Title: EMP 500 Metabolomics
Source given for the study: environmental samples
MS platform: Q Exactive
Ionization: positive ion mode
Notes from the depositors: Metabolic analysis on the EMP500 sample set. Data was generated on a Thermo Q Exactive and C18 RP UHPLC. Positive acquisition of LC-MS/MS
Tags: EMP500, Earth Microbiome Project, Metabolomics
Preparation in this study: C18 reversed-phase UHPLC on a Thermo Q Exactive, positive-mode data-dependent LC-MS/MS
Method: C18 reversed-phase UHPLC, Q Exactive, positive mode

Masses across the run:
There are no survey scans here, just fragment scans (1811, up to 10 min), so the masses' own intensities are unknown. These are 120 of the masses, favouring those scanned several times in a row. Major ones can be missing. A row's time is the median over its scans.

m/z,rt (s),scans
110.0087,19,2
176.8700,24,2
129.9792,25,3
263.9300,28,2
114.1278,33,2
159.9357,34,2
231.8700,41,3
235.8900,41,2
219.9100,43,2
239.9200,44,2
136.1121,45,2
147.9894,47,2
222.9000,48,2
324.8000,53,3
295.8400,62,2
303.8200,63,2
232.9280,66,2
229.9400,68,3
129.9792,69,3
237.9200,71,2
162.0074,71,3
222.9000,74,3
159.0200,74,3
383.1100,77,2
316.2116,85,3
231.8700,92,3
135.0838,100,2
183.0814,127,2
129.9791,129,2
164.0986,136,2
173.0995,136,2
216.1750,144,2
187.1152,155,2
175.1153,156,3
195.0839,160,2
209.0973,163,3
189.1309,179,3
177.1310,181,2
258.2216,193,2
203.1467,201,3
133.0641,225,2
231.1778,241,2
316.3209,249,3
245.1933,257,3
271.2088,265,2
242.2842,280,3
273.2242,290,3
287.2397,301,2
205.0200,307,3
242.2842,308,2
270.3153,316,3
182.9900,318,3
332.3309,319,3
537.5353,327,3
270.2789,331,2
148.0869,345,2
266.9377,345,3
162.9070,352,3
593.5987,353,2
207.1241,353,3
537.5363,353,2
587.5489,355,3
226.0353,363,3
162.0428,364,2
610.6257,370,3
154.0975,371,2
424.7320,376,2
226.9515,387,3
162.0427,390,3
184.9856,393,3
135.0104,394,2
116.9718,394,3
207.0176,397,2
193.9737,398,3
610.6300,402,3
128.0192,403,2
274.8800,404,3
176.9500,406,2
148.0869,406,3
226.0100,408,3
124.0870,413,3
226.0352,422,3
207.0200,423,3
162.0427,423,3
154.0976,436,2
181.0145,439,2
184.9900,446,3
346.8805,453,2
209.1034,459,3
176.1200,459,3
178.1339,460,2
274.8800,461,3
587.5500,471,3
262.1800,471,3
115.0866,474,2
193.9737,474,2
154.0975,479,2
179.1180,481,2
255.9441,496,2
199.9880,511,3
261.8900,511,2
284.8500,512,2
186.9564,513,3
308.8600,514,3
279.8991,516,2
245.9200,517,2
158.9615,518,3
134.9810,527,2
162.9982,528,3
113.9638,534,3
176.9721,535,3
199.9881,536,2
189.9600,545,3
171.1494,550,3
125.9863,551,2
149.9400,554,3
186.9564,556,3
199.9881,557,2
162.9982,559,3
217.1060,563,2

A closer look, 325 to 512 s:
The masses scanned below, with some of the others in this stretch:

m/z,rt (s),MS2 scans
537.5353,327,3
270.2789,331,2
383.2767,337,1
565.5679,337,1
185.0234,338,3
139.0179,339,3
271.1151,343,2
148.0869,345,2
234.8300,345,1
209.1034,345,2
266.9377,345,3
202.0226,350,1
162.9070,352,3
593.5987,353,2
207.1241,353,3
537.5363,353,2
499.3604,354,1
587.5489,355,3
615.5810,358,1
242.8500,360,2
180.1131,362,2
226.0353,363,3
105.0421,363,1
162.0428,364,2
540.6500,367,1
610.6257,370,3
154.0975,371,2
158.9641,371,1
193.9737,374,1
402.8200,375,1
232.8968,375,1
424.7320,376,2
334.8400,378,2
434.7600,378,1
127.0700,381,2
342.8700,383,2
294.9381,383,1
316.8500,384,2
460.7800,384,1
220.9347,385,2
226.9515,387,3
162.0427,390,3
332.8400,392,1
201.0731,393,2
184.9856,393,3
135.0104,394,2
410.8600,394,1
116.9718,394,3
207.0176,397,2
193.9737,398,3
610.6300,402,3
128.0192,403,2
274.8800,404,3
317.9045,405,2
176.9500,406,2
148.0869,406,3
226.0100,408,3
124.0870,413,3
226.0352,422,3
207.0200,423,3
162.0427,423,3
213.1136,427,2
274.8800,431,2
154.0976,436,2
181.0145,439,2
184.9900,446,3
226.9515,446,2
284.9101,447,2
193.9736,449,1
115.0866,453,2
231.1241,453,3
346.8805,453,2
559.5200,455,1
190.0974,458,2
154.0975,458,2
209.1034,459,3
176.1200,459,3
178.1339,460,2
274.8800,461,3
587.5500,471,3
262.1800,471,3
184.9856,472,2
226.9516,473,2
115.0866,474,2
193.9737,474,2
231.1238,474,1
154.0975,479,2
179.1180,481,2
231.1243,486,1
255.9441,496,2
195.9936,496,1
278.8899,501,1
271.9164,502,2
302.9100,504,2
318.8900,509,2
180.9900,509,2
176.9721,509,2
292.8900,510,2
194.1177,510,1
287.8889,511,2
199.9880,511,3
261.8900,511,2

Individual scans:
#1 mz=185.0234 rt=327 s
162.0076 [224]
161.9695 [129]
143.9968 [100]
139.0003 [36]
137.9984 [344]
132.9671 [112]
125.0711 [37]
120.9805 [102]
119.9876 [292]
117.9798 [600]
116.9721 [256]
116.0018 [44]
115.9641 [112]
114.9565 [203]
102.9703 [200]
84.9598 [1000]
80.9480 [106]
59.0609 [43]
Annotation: Reads as inorganic or metal-containing ion. Confidence 0.80.

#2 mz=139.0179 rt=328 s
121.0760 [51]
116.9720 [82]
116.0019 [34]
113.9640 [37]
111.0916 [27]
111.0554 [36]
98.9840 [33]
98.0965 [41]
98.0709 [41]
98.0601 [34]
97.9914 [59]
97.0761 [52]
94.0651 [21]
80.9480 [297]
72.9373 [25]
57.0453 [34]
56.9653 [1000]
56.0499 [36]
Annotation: Reads as inorganic or metal-containing ion. This scan alone may not settle the call. Confidence 0.78.

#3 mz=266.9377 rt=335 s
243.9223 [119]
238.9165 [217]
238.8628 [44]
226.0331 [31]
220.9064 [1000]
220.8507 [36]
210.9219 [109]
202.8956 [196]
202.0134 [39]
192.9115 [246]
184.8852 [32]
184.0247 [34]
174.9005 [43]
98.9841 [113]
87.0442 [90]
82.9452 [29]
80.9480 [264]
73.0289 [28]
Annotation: Reads as inorganic or metal-containing ion. Confidence 0.80.

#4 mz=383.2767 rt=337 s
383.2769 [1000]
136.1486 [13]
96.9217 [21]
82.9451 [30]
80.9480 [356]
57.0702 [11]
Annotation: Tentative composition C22H39O5+. This scan alone may not settle the call.

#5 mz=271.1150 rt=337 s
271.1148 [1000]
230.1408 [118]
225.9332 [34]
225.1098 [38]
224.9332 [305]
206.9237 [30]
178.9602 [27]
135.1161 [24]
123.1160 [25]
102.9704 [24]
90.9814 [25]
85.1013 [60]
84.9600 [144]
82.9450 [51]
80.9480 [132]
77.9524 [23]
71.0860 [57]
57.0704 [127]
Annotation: Reads as inorganic or metal-containing ion. Confidence 0.80.

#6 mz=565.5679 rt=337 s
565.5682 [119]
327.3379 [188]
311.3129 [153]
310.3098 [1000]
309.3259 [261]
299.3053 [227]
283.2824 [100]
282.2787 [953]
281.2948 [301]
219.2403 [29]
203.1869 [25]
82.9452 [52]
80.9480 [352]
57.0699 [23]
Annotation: [M+H]+ of C36H72N2O2; probably N-[2-(hexadecanoylamino)ethyl]octadecanamide, CCCCCCCCCCCCCCCCCC(=O)NCCNC(=O)CCCCCCCCCCCCCCC or a near isomer. Confidence 0.73. Likely class: Fatty Acyls.
Peak formulas, by exact mass:
  565.5682: precursor
  327.3379: C20H43N2O+
  310.3098: C20H40NO+
  309.3259: C20H41N2+
  299.3053: C18H39N2O+
  282.2787: C18H36NO+
  281.2948: C18H37N2+

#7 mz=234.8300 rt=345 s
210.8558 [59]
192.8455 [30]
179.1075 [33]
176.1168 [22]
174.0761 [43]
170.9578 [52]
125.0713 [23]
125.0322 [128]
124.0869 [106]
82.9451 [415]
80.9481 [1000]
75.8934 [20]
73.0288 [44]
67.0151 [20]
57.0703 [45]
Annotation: Reads as inorganic or metal-containing ion. Confidence 0.80.

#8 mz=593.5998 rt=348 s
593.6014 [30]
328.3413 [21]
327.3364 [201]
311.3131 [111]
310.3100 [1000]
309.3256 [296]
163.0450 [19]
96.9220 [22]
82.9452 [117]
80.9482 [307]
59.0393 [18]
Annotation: [M+H]+ of C38H76N2O2; probably CCCCCCCCCCCCCCCCCC(=O)NCCNC(=O)CCCCCCCCCCCCCCCCC or a near isomer. Confidence 0.74. Likely class: Fatty Acyls.
Peak formulas, by exact mass:
  593.6014: precursor
  327.3364: C20H43N2O+
  310.3100: C20H40NO+
  309.3256: C20H41N2+

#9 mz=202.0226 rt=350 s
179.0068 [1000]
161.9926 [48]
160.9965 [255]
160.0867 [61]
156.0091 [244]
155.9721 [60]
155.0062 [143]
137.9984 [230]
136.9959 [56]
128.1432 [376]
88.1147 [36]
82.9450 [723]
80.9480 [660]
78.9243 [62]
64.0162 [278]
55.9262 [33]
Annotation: No annotation.

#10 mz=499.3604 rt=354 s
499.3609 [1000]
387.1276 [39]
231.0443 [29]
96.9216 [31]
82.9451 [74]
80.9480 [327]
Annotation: Ion formula C26H52NaO7+; adduct and structure open. This ion alone may not settle the call.

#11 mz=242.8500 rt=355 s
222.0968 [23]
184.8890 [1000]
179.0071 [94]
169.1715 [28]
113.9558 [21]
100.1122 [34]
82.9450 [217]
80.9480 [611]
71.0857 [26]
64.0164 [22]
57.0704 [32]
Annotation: Reads as inorganic or metal-containing ion. Confidence 0.80.

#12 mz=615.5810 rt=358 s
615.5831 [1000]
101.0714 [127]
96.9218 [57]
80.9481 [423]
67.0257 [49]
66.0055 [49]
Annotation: Ion formula C38H76N2NaO2+; adduct and structure open. This ion alone may not settle the call.

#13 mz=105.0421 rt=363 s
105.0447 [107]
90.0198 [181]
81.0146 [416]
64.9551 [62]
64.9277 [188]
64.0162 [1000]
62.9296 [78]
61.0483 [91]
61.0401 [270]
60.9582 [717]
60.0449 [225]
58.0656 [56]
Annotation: By mass alone: 60.0449 C2H6NO+.

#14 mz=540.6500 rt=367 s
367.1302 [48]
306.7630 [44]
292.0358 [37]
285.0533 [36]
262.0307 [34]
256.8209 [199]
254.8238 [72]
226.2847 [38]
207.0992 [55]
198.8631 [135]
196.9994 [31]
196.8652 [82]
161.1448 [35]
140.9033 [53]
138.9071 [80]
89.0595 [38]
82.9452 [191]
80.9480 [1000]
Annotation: Reads as inorganic or metal-containing ion. Confidence 0.80.

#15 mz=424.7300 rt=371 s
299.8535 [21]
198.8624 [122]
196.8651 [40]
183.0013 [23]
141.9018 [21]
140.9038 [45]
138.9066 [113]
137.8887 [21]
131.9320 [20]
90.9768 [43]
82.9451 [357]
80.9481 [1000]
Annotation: Reads as inorganic or metal-containing ion. Confidence 0.80.

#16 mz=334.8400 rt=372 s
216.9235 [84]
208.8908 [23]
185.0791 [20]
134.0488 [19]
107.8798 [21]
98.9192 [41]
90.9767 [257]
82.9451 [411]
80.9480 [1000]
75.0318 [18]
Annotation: Reads as inorganic or metal-containing ion. Confidence 0.80.

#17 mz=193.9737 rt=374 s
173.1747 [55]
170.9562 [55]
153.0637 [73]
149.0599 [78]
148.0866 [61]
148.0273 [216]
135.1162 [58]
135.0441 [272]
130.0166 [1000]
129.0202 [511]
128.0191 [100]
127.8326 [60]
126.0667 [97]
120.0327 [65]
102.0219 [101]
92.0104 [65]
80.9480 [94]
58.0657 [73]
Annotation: Unassigned.

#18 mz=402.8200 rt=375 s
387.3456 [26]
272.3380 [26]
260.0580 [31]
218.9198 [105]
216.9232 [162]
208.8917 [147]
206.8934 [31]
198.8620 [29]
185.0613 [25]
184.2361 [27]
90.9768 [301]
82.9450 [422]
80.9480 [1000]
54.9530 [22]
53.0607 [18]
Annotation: Reads as inorganic or metal-containing ion. Confidence 0.80.

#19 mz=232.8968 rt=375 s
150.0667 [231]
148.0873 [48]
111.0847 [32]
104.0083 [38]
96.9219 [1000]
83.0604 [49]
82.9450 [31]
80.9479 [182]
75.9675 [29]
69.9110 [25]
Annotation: Reads as inorganic or metal-containing ion. Confidence 0.80.

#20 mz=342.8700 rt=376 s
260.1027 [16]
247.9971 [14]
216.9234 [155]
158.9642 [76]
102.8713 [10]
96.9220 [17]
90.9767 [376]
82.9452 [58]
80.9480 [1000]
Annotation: Reads as inorganic or metal-containing ion. Confidence 0.80.

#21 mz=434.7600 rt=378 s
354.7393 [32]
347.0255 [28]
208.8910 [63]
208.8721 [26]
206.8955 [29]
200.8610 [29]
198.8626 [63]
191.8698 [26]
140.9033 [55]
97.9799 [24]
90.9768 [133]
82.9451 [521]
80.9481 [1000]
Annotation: Reads as inorganic or metal-containing ion. Confidence 0.80.

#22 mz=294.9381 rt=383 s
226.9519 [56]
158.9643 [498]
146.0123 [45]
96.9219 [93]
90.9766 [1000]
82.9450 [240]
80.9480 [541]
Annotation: Reads as salt cluster ion. Confidence 0.80.

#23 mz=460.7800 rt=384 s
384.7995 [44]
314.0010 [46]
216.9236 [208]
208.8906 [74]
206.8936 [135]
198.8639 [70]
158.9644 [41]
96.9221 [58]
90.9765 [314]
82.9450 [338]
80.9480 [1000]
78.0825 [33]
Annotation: Reads as inorganic or metal-containing ion. Confidence 0.80.

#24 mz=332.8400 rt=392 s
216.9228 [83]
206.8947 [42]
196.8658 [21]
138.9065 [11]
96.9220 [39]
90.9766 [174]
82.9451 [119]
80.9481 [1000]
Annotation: Reads as inorganic or metal-containing ion. Confidence 0.80.

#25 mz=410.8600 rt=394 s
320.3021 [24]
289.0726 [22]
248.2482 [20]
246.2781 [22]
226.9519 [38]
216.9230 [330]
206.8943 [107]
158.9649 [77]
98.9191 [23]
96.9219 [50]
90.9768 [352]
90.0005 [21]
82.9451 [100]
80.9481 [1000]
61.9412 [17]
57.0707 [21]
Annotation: Reads as inorganic or metal-containing ion. Confidence 0.80.

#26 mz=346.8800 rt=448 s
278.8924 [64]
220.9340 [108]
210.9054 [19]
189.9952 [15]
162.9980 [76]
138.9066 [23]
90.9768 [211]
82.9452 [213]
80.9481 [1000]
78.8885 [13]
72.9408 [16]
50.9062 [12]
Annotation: Reads as inorganic or metal-containing ion. Confidence 0.80.

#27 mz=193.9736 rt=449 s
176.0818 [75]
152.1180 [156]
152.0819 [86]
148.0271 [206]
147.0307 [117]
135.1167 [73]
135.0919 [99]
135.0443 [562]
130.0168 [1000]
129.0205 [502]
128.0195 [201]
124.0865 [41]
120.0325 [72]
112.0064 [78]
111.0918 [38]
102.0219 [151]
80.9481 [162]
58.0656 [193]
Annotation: Unassigned.

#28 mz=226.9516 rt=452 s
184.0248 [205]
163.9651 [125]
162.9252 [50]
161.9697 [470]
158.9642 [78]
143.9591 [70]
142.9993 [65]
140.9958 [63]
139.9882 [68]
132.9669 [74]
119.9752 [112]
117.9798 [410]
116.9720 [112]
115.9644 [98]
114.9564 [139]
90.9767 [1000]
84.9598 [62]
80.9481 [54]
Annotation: Reads as salt cluster ion. Confidence 0.80.

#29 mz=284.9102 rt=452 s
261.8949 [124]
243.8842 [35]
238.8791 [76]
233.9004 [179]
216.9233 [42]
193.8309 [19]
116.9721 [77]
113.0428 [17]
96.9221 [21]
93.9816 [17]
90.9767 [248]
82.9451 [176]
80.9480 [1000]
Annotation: Reads as inorganic or metal-containing ion. Confidence 0.80.

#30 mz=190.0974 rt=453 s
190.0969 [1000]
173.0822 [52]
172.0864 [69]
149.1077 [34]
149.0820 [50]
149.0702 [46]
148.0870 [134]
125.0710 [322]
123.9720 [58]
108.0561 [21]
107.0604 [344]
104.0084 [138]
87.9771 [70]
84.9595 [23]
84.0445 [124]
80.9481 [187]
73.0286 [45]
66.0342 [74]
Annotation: C10H12N3O+; most likely C10H11N3O as [M+H]+. No structure assigned. Confidence 0.84.
Possible structures for C10H11N3O [M+H]+ (probability):
  Cc1cc(C)n2c(=O)cc(C)nc2n1 (in silico): 0.19
  other: 0.81
Peak formulas, by exact mass:
  190.0969: precursor
  172.0864: C10H10N3+ (H2O lost)
  149.0702: C8H9N2O+ (C2H3N lost)
  148.0870: C8H10N3+ (C2H2O lost)
  125.0710: C6H9N2O+ (C4H3N lost)
  108.0561: C5H6N3+ (C5H6O lost)
  107.0604: C6H7N2+ (C4H5NO lost)
  84.0445: C4H6NO+
  66.0342: C4H4N+

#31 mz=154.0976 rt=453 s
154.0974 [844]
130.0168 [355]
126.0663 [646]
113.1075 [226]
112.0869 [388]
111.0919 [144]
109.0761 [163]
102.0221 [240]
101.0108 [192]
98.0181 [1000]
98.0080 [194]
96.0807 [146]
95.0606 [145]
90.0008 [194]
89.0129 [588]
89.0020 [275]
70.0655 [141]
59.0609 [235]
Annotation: C7H12N3O+; most likely C7H11N3O as [M+H]+. No structure assigned.

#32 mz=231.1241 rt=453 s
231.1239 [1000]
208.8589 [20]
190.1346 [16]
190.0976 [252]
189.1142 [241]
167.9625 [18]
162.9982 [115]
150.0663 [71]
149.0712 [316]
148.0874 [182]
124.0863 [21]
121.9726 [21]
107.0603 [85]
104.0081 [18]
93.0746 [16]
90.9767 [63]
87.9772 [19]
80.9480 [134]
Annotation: Ion formula C12H15N4O+; adduct and structure open. Confidence 0.99.
Peak formulas, by exact mass:
  231.1239: precursor
  190.0976: C10H12N3O+ (C2H3N lost)
  189.1142: C10H13N4+ (C2H2O lost)
  150.0663: C7H8N3O+ (C5H7N lost)
  149.0712: C8H9N2O+ (C4H6N2 lost)
  148.0874: C8H10N3+ (C4H5NO lost)
  124.0863: C6H10N3+
  107.0603: C6H7N2+

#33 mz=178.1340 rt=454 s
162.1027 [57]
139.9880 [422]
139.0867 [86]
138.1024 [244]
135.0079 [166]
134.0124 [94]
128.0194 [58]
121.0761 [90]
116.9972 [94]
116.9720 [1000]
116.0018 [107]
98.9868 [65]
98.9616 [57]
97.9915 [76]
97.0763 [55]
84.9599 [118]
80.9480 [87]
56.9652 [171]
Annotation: Tentative composition C10H16N3+. Much of the strong signal is not assigned to this ion.

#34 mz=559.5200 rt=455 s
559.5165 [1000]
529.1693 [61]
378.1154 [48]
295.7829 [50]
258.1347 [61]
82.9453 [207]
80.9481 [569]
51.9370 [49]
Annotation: Reads as inorganic or metal-containing ion. This scan alone may not settle the call. Confidence 0.78.

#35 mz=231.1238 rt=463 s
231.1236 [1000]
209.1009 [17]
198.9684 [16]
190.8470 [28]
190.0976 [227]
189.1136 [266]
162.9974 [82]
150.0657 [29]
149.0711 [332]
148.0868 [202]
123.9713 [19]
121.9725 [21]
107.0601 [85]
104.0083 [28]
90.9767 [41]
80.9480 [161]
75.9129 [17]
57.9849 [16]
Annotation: Ion formula C12H15N4O+; adduct and structure open. Confidence 1.00.
Peak formulas, by exact mass:
  231.1236: precursor
  190.0976: C10H12N3O+ (C2H3N lost)
  189.1136: C10H13N4+ (C2H2O lost)
  150.0657: C7H8N3O+ (C5H7N lost)
  149.0711: C8H9N2O+ (C4H6N2 lost)
  148.0868: C8H10N3+ (C4H5NO lost)
  107.0601: C6H7N2+

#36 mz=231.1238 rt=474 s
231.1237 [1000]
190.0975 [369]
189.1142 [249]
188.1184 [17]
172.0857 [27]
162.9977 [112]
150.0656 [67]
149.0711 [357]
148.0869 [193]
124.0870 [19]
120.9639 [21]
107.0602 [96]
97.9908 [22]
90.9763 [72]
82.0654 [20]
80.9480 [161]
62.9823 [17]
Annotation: Ion formula C12H15N4O+; adduct and structure open. Confidence 0.99.
Peak formulas, by exact mass:
  231.1237: precursor
  190.0975: C10H12N3O+ (C2H3N lost)
  189.1142: C10H13N4+ (C2H2O lost)
  188.1184: C11H14N3+ (HNCO lost)
  150.0656: C7H8N3O+ (C5H7N lost)
  149.0711: C8H9N2O+ (C4H6N2 lost)
  148.0869: C8H10N3+ (C4H5NO lost)
  124.0870: C6H10N3+
  107.0602: C6H7N2+
  82.0654: C5H8N+

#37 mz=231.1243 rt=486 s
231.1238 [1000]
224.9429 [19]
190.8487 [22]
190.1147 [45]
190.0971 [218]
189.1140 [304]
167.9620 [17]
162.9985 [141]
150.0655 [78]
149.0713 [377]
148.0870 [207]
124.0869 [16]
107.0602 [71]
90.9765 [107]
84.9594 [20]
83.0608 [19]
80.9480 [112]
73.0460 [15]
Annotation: Ion formula C12H15N4O+; adduct and structure open. Confidence 0.99.
Peak formulas, by exact mass:
  231.1238: precursor
  190.0971: C10H12N3O+ (C2H3N lost)
  189.1140: C10H13N4+ (C2H2O lost)
  150.0655: C7H8N3O+ (C5H7N lost)
  149.0713: C8H9N2O+ (C4H6N2 lost)
  148.0870: C8H10N3+ (C4H5NO lost)
  124.0869: C6H10N3+
  107.0602: C6H7N2+
  83.0608: C4H7N2+

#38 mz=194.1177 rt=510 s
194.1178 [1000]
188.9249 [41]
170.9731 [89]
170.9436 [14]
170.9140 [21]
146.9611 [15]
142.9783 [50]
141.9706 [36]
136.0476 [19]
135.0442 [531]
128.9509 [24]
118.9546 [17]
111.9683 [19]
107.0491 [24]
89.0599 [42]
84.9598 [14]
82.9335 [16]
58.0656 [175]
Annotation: Ion formula C11H16NO2+; adduct and structure open. Confidence 0.99.
Possible structures (probability):
  4-[2-(methylamino)propyl]benzoic acid, CNC(C)Cc1ccc(C(=O)O)cc1 as [M+H]+: 0.06
  3,4-Methylenedioxy-N-methylamphetamine (MDMA), CNC(C)Cc1ccc2c(c1)OCO2 as [M+H]+: 0.06
  (4-carboxyphenyl)methyl-trimethylazanium, C[N+](C)(C)Cc1ccc(C(=O)O)cc1 as [M]+: 0.05
  other: 0.83
Peak formulas, by exact mass:
  194.1178: precursor
  135.0442: C8H7O2+ (C3H9N lost)
  107.0491: C7H7O+ (C4H9NO lost)
  58.0656: C3H8N+

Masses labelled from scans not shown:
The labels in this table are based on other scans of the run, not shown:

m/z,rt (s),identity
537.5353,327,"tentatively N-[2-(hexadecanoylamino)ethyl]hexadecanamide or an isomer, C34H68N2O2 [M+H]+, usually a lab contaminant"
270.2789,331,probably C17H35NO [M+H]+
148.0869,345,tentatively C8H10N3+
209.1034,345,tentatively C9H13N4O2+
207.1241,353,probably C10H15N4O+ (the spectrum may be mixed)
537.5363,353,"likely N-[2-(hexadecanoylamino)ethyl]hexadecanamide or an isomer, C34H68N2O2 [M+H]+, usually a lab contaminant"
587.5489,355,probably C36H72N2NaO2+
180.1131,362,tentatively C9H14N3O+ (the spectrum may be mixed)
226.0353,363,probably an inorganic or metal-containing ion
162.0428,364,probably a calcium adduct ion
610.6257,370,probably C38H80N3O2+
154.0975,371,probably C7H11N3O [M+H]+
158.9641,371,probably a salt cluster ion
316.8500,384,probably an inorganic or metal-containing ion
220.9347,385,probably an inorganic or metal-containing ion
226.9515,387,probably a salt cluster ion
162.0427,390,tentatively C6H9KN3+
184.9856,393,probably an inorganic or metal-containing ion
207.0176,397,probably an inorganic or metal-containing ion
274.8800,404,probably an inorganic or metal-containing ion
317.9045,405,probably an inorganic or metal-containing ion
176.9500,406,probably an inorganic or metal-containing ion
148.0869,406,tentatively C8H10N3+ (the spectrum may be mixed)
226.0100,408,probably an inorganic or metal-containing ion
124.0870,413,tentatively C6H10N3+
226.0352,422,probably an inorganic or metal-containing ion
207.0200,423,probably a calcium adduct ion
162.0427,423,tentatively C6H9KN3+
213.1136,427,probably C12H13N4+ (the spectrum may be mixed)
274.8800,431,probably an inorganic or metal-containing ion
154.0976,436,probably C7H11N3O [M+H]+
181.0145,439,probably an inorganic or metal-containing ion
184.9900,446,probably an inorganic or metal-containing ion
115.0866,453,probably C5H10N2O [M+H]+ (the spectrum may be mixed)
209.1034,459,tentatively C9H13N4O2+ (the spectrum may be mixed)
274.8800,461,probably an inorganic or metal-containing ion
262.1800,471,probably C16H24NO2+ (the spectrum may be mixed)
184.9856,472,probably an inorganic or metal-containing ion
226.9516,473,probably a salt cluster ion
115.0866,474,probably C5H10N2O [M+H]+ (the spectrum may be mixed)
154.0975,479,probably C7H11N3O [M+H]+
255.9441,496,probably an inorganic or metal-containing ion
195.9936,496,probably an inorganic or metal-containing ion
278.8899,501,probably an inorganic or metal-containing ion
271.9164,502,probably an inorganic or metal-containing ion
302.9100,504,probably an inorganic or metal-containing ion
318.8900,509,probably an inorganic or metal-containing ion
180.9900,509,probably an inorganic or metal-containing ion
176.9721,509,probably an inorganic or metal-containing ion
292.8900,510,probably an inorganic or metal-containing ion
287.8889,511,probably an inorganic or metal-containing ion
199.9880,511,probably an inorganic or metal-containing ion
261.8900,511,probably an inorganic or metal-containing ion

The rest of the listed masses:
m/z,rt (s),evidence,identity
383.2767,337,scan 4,tentatively C22H39O5+
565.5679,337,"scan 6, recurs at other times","likely N-[2-(hexadecanoylamino)ethyl]octadecanamide or an isomer, C36H72N2O2 [M+H]+, usually a lab contaminant (perhaps background, or a peak's tail)"
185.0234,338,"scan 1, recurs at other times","probably an inorganic or metal-containing ion (perhaps background, or a peak's tail)"
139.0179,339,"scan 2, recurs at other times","probably an inorganic or metal-containing ion (perhaps background, or a peak's tail)"
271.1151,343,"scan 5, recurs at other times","probably an inorganic or metal-containing ion (perhaps background, or a peak's tail)"
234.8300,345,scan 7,probably an inorganic or metal-containing ion
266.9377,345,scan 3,probably an inorganic or metal-containing ion
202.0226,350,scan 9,unknown
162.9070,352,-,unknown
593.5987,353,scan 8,"likely CCCCCCCCCCCCCCCCCC(=O)NCCNC(=O)CCCCCCCCCCCCCCCCC or an isomer, C38H76N2O2 [M+H]+, usually a lab contaminant"
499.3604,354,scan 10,probably C26H52NaO7+
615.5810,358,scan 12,probably C38H76N2NaO2+
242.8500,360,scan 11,probably an inorganic or metal-containing ion
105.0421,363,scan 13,unknown
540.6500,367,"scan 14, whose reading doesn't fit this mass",unknown
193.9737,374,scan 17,unknown
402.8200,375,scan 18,probably an inorganic or metal-containing ion
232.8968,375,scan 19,probably an inorganic or metal-containing ion
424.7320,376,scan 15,probably an inorganic or metal-containing ion
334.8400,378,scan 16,probably an inorganic or metal-containing ion
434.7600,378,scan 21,probably an inorganic or metal-containing ion
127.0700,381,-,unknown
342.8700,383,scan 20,probably an inorganic or metal-containing ion
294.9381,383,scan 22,probably a salt cluster ion
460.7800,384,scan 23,probably an inorganic or metal-containing ion
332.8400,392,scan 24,probably an inorganic or metal-containing ion
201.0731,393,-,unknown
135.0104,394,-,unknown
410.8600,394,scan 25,probably an inorganic or metal-containing ion
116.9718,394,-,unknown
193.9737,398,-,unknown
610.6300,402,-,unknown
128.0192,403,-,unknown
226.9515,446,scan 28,probably a salt cluster ion
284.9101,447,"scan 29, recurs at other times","probably an inorganic or metal-containing ion (perhaps background, or a peak's tail)"
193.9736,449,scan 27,unknown
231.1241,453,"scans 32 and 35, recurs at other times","C12H15N4O+ (perhaps background, or a peak's tail)"
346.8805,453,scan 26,probably an inorganic or metal-containing ion
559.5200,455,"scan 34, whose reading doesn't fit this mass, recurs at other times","unknown (perhaps background, or a peak's tail)"
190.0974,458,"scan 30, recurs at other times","probably C10H11N3O [M+H]+ (perhaps background, or a peak's tail)"
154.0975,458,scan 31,probably C7H11N3O [M+H]+
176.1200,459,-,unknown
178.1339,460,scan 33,tentatively C10H16N3+ (the spectrum may be mixed)
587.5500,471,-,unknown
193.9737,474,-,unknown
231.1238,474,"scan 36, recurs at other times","C12H15N4O+ (perhaps background, or a peak's tail)"
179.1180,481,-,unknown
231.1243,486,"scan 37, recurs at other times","C12H15N4O+ (perhaps background, or a peak's tail)"
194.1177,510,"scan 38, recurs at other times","C11H16NO2+ (perhaps background, or a peak's tail)"